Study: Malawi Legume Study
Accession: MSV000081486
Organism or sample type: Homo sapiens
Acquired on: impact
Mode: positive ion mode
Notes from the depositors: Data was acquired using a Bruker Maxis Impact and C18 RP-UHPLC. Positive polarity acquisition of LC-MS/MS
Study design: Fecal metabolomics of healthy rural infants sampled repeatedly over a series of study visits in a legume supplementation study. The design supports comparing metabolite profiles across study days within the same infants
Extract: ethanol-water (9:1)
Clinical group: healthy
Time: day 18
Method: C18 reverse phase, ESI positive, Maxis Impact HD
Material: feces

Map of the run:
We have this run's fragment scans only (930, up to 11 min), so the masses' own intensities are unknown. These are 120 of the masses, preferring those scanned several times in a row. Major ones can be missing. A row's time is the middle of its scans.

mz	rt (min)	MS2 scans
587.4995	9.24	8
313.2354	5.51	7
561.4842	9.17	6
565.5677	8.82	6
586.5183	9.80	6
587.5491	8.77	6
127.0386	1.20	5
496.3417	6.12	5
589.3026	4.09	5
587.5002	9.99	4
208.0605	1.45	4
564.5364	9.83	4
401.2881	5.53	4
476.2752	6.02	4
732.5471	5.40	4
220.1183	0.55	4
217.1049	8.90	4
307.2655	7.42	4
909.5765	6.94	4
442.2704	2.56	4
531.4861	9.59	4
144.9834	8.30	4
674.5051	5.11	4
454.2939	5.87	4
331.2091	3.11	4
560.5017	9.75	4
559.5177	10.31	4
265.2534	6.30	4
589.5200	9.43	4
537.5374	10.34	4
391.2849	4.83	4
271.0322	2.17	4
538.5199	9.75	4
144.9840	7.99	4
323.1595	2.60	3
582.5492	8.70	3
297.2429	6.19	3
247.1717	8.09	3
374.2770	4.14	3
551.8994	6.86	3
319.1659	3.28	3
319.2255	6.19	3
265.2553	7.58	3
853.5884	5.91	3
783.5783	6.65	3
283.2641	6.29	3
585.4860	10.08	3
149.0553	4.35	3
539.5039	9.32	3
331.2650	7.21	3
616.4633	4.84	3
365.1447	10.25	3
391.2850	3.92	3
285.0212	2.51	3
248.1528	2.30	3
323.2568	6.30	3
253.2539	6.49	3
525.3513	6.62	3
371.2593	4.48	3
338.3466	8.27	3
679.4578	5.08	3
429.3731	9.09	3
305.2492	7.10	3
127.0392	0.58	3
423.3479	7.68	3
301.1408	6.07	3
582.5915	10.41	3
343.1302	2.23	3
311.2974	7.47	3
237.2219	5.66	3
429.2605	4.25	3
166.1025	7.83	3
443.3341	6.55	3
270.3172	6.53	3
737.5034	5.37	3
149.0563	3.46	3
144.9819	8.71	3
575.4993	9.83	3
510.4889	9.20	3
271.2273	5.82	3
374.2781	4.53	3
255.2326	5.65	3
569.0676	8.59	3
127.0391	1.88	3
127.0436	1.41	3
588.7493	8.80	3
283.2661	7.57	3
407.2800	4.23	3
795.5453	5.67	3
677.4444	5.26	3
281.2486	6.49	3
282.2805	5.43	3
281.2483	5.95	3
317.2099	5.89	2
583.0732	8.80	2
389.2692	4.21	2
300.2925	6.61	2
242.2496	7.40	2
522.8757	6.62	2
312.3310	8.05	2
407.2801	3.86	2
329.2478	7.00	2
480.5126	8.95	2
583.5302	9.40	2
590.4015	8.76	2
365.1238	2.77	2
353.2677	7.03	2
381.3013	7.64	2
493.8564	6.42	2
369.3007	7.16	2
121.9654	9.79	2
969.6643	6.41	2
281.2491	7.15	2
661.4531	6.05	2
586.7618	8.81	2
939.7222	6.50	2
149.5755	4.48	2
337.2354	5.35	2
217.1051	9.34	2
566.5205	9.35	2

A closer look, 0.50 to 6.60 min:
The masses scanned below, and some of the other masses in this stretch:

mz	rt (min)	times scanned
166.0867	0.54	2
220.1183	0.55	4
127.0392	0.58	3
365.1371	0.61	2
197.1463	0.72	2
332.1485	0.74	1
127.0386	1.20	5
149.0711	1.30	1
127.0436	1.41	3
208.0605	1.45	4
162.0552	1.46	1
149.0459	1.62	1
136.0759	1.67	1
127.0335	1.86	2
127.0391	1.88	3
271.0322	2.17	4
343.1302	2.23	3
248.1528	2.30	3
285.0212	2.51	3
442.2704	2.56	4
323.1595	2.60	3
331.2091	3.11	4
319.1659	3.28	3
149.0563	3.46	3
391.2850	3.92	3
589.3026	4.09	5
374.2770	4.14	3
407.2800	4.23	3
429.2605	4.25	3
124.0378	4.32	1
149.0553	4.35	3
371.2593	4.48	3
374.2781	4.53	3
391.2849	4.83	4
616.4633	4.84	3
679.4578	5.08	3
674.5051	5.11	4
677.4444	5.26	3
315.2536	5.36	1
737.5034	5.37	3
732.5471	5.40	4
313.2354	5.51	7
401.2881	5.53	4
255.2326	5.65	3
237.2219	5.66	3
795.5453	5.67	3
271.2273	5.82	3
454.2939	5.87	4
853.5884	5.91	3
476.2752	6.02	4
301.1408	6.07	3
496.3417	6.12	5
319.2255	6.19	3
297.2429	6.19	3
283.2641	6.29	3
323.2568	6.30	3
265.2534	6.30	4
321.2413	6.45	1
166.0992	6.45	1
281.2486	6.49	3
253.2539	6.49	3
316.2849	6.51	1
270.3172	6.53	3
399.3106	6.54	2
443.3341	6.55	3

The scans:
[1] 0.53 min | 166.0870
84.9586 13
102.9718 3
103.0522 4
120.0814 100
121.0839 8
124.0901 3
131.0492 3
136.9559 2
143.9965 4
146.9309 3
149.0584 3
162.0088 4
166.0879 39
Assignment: Likely Phenylalanine, NC(Cc1ccccc1)C(=O)O (C9H11NO2, [M+H]+). Likely class: Carboxylic acids and derivatives. This scan alone may not settle the call.
Ranked candidates for C9H11NO2 [M+H]+:
88% Phenylalanine, NC(Cc1ccccc1)C(=O)O
12% other
Peak assignments:
120.0814 = C8H10N+ phenylalanine immonium
166.0879 = C9H12NO2+ (precursor)

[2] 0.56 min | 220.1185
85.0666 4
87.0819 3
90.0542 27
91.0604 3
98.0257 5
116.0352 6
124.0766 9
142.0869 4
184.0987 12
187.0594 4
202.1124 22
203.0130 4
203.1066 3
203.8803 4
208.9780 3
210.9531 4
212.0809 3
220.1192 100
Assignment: The ion is C9H18NO5+. This scan alone may not settle the call.

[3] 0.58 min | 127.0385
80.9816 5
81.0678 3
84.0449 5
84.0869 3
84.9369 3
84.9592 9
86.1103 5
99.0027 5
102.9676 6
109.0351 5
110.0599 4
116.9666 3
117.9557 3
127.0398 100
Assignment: Ion formula probably C6H7O3+. This scan alone may not settle the call.

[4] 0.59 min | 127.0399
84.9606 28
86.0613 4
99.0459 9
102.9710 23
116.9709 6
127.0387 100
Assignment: Ion formula probably C6H7O3+. This scan alone may not settle the call.

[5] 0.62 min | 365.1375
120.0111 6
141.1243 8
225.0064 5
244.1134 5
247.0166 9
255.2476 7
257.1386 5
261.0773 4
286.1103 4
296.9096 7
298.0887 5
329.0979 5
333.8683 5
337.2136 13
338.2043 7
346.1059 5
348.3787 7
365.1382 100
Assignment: Ion formula probably C20H22NaO5+. This ion alone may not settle the call.

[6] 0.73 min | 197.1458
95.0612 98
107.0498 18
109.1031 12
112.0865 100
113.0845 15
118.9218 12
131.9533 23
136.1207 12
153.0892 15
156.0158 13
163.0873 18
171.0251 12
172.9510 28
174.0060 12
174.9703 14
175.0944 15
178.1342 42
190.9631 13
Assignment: Unknown.

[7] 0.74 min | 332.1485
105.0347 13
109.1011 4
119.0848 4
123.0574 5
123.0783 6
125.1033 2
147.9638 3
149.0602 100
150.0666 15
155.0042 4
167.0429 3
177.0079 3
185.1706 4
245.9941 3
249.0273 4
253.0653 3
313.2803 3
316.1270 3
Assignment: The ion is C18H22NO5+. This scan alone may not settle the call.
Peak assignments:
105.0347 = C7H5O+
119.0848 = C9H11+
149.0602 = C9H9O2+

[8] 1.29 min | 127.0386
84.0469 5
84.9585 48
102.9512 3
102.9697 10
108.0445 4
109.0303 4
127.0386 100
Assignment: Reads as inorganic or metal-containing ion.

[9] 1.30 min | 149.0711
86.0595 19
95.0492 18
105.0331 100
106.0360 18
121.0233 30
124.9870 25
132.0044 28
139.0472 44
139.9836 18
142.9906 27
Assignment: Ion C8H9N2O+, likely [M+H]+ of C8H8N2O; structure open.

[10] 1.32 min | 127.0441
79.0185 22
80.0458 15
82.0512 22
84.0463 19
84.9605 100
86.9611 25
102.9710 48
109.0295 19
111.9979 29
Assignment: No confident match or formula.

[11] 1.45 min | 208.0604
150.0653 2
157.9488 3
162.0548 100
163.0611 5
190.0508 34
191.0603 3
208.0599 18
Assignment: Ion C10H10NO4+, likely [M+H]+ of C10H9NO4; structure open. This scan alone may not settle the call.
Peak assignments:
162.0548 = C9H8NO2+ (CH2O2 lost)
190.0508 = C10H8NO3+ (H2O lost)
208.0599 = C10H10NO4+ (precursor)

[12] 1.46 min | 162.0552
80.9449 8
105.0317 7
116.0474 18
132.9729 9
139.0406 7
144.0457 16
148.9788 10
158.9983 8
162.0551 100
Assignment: Ion formula probably C9H8NO2+.

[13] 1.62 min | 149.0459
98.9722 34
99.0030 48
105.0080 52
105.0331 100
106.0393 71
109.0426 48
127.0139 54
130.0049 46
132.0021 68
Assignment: Ion C6H5N4O+, likely [M+H]+ of C6H4N4O; structure open.

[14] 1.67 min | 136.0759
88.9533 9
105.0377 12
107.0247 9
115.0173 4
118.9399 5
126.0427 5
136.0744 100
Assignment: Ion formula probably C8H10NO+.

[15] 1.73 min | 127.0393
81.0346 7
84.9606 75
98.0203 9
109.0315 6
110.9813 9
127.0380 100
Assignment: Ion formula probably C6H7O3+.

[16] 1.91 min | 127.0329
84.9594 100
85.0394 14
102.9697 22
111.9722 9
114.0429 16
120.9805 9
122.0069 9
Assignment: Reads as inorganic or metal-containing ion.

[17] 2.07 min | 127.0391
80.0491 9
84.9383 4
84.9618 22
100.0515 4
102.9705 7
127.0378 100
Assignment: Ion formula probably C6H7O3+.

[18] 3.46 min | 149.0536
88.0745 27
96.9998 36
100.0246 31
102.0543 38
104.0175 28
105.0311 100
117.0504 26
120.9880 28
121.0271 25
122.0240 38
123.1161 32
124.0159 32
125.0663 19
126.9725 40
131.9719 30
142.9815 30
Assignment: Fragments with one fitting formula: 102.0543 C4H8NO2+.

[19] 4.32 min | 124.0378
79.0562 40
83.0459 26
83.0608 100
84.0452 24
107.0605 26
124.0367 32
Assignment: Fragments with one fitting formula: 84.0452 C4H6NO+. Commonly read as 84.0452 (glutamate or glutamine fragment), though other structures fit.

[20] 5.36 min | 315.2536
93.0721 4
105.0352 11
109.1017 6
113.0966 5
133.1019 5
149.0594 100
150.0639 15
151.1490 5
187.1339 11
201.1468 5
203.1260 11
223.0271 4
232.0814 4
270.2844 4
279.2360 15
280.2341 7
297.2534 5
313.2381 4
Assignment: Ion C18H35O4+, likely [M+H]+ of C18H34O4; structure open.

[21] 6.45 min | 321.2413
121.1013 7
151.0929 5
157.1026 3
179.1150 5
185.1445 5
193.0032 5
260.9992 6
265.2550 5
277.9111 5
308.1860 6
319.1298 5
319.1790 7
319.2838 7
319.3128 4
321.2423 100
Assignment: Ion formula probably C20H33O3+. This scan alone may not settle the call.

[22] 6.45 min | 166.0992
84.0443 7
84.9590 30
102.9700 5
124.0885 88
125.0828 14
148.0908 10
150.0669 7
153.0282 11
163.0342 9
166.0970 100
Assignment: Ion C8H12N3O+, likely [M+H]+ of C8H11N3O; structure open.

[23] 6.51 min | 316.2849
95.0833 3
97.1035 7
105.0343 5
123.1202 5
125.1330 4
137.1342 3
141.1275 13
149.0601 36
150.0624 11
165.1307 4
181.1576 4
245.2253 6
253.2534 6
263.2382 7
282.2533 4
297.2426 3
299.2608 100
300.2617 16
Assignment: The ion is C18H38NO3+. This scan alone may not settle the call.

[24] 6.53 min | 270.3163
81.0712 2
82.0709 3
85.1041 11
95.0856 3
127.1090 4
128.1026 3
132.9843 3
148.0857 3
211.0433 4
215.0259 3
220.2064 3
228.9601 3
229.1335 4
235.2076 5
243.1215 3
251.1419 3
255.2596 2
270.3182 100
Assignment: No annotation.

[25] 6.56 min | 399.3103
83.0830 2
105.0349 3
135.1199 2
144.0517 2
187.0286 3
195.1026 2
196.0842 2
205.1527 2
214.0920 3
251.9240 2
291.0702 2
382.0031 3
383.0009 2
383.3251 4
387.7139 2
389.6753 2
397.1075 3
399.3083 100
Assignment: Ion formula probably C21H44NaO5+. This ion alone may not settle the call.

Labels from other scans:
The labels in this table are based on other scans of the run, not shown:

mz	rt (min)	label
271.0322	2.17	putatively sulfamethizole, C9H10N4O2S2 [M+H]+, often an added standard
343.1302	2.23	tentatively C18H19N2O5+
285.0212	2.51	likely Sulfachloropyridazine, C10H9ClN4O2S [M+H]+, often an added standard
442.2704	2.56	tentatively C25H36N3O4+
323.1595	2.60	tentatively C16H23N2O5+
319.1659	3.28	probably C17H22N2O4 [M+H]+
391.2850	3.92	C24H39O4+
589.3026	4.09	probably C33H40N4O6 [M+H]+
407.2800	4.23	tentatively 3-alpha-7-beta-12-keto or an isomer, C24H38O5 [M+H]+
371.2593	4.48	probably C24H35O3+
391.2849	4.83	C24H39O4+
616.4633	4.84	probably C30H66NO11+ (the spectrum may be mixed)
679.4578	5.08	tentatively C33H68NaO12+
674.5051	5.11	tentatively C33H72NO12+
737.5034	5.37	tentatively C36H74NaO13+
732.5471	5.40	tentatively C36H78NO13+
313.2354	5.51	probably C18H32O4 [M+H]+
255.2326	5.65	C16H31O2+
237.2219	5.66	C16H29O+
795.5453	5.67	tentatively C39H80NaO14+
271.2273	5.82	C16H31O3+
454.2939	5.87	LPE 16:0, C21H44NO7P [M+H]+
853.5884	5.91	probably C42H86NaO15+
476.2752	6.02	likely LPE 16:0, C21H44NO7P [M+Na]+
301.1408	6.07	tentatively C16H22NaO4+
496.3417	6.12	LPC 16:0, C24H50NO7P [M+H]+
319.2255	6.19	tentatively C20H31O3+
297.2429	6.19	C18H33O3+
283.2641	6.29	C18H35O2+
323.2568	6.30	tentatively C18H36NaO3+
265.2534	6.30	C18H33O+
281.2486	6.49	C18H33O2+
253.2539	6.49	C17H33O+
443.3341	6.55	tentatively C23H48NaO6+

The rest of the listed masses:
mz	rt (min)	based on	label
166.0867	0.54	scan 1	likely Phenylalanine, C9H11NO2 [M+H]+
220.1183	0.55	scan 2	probably C9H18NO5+
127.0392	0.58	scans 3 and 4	tentatively C6H7O3+
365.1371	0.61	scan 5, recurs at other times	tentatively C20H22NaO5+ (perhaps background, or a peak's tail)
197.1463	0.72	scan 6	no label
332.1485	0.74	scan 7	probably C18H22NO5+
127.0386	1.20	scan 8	probably an inorganic or metal-containing ion
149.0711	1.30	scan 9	probably C8H8N2O [M+H]+
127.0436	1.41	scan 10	no label
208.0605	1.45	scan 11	probably C10H9NO4 [M+H]+
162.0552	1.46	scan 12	tentatively C9H8NO2+
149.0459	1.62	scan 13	probably C6H4N4O [M+H]+
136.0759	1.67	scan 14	tentatively C8H10NO+
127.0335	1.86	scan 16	probably an inorganic or metal-containing ion
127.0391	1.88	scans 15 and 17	tentatively C6H7O3+
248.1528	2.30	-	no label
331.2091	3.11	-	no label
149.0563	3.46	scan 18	no label
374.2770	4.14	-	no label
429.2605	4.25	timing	probably [M+Na]+ of the molecule that gives 407.2800 (tentatively 3-alpha-7-beta-12-keto or an isomer)
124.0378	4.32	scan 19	no label
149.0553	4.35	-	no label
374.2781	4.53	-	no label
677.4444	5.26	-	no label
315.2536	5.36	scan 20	probably C18H34O4 [M+H]+
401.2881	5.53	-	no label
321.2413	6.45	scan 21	tentatively C20H33O3+
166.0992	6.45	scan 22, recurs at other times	probably C8H11N3O [M+H]+ (perhaps background, or a peak's tail)
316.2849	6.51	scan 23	probably C18H38NO3+
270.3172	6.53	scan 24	no label
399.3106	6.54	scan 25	tentatively C21H44NaO5+

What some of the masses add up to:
- At 4.23 min, 2 masses probably come from one molecule, tentatively 3-alpha-7-beta-12-keto or an isomer (C24H38O5): 407.2800 [M+H]+ and 429.2605 [M+Na]+.